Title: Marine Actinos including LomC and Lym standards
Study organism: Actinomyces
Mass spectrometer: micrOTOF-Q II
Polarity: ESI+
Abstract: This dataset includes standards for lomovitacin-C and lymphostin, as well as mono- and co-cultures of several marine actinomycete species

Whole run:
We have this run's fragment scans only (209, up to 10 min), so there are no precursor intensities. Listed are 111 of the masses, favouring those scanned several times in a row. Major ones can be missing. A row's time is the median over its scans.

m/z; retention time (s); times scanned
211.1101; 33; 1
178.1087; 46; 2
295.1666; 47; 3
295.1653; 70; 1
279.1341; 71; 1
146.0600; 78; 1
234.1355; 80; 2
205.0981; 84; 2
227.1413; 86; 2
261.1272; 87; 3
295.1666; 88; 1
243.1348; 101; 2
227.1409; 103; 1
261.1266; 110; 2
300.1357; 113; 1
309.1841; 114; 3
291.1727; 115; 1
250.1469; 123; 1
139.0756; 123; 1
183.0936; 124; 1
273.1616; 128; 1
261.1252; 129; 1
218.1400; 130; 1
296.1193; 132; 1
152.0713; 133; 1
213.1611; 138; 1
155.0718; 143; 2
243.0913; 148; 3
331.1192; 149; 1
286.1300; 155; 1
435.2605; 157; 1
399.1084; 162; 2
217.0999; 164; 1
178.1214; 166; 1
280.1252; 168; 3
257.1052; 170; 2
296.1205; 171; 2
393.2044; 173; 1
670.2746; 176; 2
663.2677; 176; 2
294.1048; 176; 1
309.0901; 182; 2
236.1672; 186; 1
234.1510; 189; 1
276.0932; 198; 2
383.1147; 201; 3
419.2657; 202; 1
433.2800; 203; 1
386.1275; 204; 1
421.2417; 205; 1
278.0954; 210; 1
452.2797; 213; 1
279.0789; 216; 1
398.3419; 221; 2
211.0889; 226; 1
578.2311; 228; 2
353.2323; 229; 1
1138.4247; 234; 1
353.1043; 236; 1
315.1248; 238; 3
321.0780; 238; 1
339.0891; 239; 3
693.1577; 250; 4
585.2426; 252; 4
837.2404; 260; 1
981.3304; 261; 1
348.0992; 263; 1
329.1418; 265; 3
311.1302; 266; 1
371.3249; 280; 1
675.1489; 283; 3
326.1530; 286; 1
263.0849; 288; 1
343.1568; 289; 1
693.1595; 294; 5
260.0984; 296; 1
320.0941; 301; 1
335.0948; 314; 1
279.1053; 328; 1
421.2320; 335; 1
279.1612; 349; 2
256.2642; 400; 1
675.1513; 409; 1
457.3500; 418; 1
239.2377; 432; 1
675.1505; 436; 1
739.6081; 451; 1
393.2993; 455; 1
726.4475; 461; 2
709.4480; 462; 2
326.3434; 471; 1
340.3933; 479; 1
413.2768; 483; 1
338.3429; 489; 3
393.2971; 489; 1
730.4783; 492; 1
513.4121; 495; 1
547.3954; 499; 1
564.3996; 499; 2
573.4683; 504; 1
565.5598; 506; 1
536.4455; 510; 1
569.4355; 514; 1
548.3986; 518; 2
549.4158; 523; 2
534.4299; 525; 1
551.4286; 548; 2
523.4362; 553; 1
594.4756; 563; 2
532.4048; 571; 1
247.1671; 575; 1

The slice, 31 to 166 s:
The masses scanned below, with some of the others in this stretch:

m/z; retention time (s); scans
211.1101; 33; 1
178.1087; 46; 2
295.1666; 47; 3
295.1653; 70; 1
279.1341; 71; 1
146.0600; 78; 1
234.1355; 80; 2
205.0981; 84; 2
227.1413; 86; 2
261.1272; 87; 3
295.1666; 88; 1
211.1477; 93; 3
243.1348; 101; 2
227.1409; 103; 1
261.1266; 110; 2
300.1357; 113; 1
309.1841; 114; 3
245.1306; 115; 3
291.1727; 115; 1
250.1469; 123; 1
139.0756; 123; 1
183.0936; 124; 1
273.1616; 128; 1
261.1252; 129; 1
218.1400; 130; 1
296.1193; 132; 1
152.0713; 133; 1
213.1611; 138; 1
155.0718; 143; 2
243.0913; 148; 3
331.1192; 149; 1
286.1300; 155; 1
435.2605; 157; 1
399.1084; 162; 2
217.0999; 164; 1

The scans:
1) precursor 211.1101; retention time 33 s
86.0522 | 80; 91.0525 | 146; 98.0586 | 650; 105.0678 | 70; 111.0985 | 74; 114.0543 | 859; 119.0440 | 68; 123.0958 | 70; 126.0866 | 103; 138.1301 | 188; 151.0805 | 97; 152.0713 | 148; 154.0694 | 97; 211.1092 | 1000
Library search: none. Candidate ion formulas, none certain: C10H15N2O3+, score 0.21.

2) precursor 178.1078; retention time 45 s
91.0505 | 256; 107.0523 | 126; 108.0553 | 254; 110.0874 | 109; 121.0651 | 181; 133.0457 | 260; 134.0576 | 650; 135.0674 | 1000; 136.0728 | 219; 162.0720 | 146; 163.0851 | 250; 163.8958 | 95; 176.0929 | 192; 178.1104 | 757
Fragments: 135.0674 C6H7N4+, 108.0553 C5H6N3+. Likely formula C8H11N5 ([M+H]+, ion C8H12N5+). (p = 0.73).
Ranked candidates for C8H11N5 [M+H]+:
  N,N,9-trimethylpurin-6-amine, CN(C)c1ncnc2c1ncn2C, p=0.14
  other, p=0.86

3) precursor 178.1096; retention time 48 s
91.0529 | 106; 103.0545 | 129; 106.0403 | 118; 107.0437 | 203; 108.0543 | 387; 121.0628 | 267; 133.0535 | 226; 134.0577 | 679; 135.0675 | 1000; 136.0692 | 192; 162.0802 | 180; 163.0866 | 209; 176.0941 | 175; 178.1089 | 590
Fragments: 135.0675 C6H7N4+, 108.0543 C5H6N3+. Likely formula C8H11N5 ([M+H]+, ion C8H12N5+). (p = 0.73).
Ranked candidates for C8H11N5 [M+H]+:
  N,N,9-trimethylpurin-6-amine, CN(C)c1ncnc2c1ncn2C, p=0.14
  other, p=0.86

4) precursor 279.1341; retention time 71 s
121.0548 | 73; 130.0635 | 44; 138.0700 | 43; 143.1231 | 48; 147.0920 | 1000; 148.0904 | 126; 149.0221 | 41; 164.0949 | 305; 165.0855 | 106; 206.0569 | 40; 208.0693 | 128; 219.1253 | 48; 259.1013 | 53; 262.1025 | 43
Peaks explained: 165.0855 C5H13N2O4+, 147.0920 C9H11N2+, 130.0635 C9H8N+. Likely formula C14H18N2O4 ([M+H]+, ion C14H19N2O4+). (p = 0.77).
Ranked candidates for C14H18N2O4 [M+H]+:
  alpha-ribazole, Cc1cc2ncn(C3OC(CO)C(O)C3O)c2cc1C, p=0.47
  other, p=0.53

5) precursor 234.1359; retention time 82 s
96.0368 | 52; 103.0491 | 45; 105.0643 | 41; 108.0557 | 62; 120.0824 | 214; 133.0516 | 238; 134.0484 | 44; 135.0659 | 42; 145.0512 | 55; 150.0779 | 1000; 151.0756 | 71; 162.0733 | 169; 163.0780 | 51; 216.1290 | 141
Assigned ions: 150.0779 C6H8N5+, 133.0516 C6H5N4+. Likely formula C11H15N5O ([M+H]+, ion C11H16N5O+). (p = 0.78)

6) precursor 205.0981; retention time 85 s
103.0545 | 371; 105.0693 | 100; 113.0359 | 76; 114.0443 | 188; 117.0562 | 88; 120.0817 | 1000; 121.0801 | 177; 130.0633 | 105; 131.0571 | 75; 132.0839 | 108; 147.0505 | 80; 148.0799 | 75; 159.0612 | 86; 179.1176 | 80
Peaks explained: 120.0817 C8H10N+, 113.0359 C4H5N2O2+, 105.0693 C8H9+, 103.0545 C8H7+. Likely formula C11H12N2O2 ([M+H]+, ion C11H13N2O2+). (p = 0.90).
Ranked candidates for C11H12N2O2 [M+H]+:
  O=C1CNC(=O)C(Cc2ccccc2)N1, p=0.32
  3-[(1S)-1-amino-2-phenylethyl]-4H-1,2-oxazol-5-one, NC(Cc1ccccc1)C1=NOC(=O)C1, p=0.04
  other, p=0.64

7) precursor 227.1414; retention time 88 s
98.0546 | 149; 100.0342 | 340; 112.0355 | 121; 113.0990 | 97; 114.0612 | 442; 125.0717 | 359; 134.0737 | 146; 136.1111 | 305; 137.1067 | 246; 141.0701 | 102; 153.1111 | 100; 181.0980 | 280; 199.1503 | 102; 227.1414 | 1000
Ion formula probably C11H19N2O3+. This scan alone may not settle the call.

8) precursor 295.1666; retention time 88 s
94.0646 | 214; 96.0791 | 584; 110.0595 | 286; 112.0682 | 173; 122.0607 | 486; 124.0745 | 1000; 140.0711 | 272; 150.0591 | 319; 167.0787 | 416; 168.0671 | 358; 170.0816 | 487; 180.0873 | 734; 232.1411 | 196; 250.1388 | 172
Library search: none. Formula: undetermined.

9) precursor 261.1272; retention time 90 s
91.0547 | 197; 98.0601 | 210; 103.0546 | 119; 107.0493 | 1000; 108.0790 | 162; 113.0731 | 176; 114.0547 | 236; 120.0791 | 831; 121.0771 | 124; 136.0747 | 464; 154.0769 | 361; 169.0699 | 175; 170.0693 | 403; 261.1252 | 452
Fragments: 136.0747 C8H10NO+, 120.0791 C8H10N+, 114.0547 C5H8NO2+, 107.0493 C7H7O+. Ion formula probably C14H17N2O3+. (p = 0.84) Class: Carboxylic acids and derivatives.

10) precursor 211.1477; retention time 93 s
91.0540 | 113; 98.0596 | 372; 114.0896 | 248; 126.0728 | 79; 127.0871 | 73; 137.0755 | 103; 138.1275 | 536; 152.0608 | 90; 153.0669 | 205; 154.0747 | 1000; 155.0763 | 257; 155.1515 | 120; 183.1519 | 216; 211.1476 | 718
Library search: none. Candidate ion formulas, none certain: C11H19N2O2+, score 0.13. Losses from the precursor: CO to 183.1519.

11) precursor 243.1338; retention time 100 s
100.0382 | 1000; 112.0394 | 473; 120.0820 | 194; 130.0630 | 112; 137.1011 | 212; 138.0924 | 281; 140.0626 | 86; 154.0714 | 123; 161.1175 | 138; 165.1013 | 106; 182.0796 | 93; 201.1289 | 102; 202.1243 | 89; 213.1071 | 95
Assigned ions: 112.0394 C5H6NO2+, 100.0382 C4H6NO2+. Ion formula probably C11H19N2O4+. (p = 0.53).
Ranked candidates for C11H18N2O4 [M+H]+:
  UNII-73HDP58ZFK, CC(=O)N(O)CCCCCN1C(=O)CCC1=O, p=0.23
  other, p=0.77

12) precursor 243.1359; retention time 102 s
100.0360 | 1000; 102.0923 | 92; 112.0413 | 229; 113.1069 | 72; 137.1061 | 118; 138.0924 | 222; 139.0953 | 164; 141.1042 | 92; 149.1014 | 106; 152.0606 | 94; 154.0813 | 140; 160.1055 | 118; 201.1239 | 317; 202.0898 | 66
Ion formula C11H19N2O4+; adduct and structure open. This scan alone may not settle the call. Some main peaks are unassigned, so the spectrum may be mixed.

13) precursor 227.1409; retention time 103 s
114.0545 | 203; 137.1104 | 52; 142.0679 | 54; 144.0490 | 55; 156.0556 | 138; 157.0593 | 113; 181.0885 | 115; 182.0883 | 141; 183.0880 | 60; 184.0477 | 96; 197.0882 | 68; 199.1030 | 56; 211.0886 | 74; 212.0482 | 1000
Ion formula probably C11H19N2O3+. This scan alone may not settle the call. Some main peaks are unassigned, so the spectrum may be mixed.

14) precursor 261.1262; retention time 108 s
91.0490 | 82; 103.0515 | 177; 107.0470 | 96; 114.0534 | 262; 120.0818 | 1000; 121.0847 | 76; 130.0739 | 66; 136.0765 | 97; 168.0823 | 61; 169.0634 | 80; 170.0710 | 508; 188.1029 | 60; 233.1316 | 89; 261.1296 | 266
Fragment formulas: 136.0765 C8H10NO+, 120.0818 C8H10N+, 114.0534 C5H8NO2+, 103.0515 C3H7N2O2+. Likely formula C14H16N2O3 ([M+H]+, ion C14H17N2O3+). (p = 0.80). Class: Carboxylic acids and derivatives.
Ranked candidates for C14H16N2O3 [M+H]+:
  cyclo(Phe-4-Hyp), O=C1C(Cc2ccccc2)N=C(O)C2CC(O)CN12, p=0.20
  cyclo(-L-Phe-D-6-Hyp), O=C1C(Cc2ccccc2)N=C(O)C2(O)CCCN12, p=0.03
  other, p=0.77

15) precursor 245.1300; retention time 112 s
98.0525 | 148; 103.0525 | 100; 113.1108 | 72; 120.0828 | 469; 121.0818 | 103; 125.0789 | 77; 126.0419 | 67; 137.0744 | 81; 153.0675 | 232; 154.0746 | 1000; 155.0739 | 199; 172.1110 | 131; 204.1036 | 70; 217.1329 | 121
Assigned ions: 153.0675 C7H9N2O2+, 120.0828 C8H10N+. [M+H]+ of C14H16N2O2; probably cyclo(L-Phe-D-Pro), O=C1NC(Cc2ccccc2)C(=O)N2CCCC12 or a near isomer. (p = 0.79) Class: Carboxylic acids and derivatives.

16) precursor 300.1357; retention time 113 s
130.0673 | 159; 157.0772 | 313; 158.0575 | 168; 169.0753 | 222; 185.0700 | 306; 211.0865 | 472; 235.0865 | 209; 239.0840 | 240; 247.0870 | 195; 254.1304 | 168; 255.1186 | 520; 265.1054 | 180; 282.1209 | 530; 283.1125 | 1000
Peaks explained: 282.1209 C16H16N3O2+, 211.0865 C13H11N2O+. Ion formula probably C16H18N3O3+. (p = 0.57)

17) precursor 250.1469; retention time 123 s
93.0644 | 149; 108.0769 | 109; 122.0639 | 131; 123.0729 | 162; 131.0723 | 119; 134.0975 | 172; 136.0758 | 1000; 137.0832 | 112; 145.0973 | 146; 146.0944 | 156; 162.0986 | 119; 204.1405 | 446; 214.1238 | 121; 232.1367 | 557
Peaks explained: 214.1238 C14H16NO+, 204.1405 C13H18NO+, 136.0758 C8H10NO+, 134.0975 C9H12N+. Ion formula probably C14H20NO3+. (p = 0.80)

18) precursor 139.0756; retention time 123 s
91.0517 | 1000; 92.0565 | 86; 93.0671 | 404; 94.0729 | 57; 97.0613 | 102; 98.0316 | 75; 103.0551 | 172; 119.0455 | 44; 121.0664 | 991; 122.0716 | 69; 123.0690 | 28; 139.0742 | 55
Peaks explained: 121.0664 C8H9O+, 103.0551 C8H7+. Likely formula C8H10O2 ([M+H]+, ion C8H11O2+).

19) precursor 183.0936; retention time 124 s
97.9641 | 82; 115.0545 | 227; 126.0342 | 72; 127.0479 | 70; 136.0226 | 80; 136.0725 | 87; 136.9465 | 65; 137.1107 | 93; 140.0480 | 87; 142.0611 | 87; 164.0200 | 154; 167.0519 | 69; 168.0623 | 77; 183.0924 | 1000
Ion formula C12H11N2+; adduct and structure open. This scan alone may not settle the call.

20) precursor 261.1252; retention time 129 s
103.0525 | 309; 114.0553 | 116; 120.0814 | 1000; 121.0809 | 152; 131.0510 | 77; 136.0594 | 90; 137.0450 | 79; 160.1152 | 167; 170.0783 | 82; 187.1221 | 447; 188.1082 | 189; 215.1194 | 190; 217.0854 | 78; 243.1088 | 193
Peaks explained: 215.1194 C13H15N2O+, 188.1082 C12H14NO+, 187.1221 C12H15N2+, 120.0814 C8H10N+, 114.0553 C5H8NO2+, 103.0525 C8H7+. Likely formula C14H16N2O3 ([M+H]+, ion C14H17N2O3+). (p = 0.80). Class: Carboxylic acids and derivatives.
Ranked candidates:
  cyclo(Phe-4-Hyp), O=C1C(Cc2ccccc2)N=C(O)C2CC(O)CN12 as [M+H]+, p=0.07
  2-(2-acetamidopropanoylamino)-3-phenylpropanoic acid, CC(=O)NC(C)C(=O)NC(Cc1ccccc1)C(=O)O as [M+H-H2O]+, p=0.03
  cyclo(-L-Phe-D-6-Hyp), O=C1C(Cc2ccccc2)N=C(O)C2(O)CCCN12 as [M+H]+, p=0.03
  other, p=0.87

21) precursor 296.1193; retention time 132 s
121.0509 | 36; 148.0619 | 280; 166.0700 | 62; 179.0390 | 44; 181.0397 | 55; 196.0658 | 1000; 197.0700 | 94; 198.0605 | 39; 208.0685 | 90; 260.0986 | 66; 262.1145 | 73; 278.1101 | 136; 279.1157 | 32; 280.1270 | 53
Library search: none. Formula: undetermined.

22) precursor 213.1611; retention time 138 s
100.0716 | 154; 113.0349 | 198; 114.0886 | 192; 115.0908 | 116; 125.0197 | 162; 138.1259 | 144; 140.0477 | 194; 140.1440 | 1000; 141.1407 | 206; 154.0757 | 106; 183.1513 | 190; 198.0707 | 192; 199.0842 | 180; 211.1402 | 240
Fragments: 183.1513 C10H19N2O+, 140.1440 C9H18N+, 113.0349 C4H5N2O2+. Ion formula probably C11H21N2O2+. Some main peaks are unassigned, so the spectrum may be mixed.

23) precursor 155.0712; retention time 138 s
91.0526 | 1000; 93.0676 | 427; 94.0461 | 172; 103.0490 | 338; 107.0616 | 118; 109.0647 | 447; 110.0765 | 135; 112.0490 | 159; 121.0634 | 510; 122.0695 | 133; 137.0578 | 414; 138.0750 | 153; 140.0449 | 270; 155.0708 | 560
Fragment formulas: 109.0647 C7H9O+, 91.0526 C7H7+. Ion formula C8H11O3+; adduct and structure open.

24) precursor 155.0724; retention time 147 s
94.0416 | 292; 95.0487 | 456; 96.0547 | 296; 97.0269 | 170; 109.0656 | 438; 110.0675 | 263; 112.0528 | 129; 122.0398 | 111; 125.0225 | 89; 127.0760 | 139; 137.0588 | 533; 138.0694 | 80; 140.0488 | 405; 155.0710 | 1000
Ion formula C8H11O3+; adduct and structure open. (p = 1.00)

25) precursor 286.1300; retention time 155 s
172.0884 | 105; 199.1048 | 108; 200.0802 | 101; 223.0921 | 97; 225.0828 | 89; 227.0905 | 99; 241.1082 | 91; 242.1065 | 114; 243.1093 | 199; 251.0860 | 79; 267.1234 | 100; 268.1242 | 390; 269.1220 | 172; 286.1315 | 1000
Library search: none. Formula: undetermined. Losses from the precursor: CH3NO to 241.1082.

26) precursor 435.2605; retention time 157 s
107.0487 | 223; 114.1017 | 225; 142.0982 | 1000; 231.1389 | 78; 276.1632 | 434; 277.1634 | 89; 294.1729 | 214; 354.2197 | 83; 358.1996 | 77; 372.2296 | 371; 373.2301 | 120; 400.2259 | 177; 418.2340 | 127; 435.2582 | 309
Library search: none. Candidate ion formulas, none certain: C20H36N4NaO5+, score 0.09. Losses from the precursor: NH3 to 418.2340.

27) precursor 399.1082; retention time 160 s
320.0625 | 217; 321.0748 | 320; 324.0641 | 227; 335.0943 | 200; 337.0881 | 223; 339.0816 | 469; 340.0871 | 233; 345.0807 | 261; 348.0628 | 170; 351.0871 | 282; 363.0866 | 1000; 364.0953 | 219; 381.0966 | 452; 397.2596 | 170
Assigned product ions: 381.0966 C21H17O7+, 363.0866 C21H15O6+, 321.0748 C19H13O5+. Ion formula probably C21H19O8+. (p = 0.53)

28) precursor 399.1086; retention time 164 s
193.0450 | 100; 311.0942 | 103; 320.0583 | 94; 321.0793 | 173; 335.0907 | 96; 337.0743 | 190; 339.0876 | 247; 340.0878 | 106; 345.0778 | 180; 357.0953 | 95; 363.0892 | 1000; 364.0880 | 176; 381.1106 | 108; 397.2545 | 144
Fragment formulas: 363.0892 C21H15O6+, 345.0778 C21H13O5+, 339.0876 C19H15O6+, 337.0743 C19H13O6+. Ion formula probably C21H19O8+. (p = 0.63).
Ranked candidates for C21H18O8 [M+H]+:
  Auramycinone, COC(=O)C1c2cc3c(c(O)c2C(O)CC1(C)O)C(=O)c1c(O)cccc1C3=O, p=0.04
  Daunomycinone, COc1cccc2c1C(=O)c1c(O)c3c(c(O)c1C2=O)CC(O)(C(C)=O)CC3O, p=0.04
  COc1cccc2c1C(=O)c1c(O)c3c(c(O)c1C2=O)CC(C(=O)CO)CC3O, p=0.03
  other, p=0.89

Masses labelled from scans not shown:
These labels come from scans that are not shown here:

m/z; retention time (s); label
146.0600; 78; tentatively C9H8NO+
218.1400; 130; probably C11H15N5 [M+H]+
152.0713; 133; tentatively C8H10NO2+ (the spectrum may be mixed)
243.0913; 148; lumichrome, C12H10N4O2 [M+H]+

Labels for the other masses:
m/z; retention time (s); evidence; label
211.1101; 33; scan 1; unlabelled
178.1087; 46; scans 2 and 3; probably C8H11N5 [M+H]+
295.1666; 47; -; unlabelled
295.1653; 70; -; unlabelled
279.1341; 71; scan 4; probably C14H18N2O4 [M+H]+
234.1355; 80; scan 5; probably C11H15N5O [M+H]+
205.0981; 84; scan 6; probably C11H12N2O2 [M+H]+
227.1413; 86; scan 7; tentatively C11H19N2O3+
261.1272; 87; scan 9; tentatively C14H17N2O3+
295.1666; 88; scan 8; unlabelled
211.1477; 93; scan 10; unlabelled
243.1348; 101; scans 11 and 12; tentatively C11H19N2O4+
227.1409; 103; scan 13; tentatively C11H19N2O3+ (the spectrum may be mixed)
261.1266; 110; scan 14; probably C14H16N2O3 [M+H]+
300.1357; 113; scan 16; tentatively C16H18N3O3+
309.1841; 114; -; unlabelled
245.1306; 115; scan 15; likely cyclo(L-Phe-D-Pro) or an isomer, C14H16N2O2 [M+H]+
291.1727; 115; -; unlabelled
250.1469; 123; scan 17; tentatively C14H20NO3+
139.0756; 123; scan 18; probably C8H10O2 [M+H]+
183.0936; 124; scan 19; probably C12H11N2+
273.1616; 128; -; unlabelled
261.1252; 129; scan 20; probably C14H16N2O3 [M+H]+
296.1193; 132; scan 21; unlabelled
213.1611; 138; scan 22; tentatively C11H21N2O2+ (the spectrum may be mixed)
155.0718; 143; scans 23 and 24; probably C8H11O3+
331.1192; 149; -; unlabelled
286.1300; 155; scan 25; unlabelled
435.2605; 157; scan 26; unlabelled
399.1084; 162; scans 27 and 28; tentatively C21H19O8+
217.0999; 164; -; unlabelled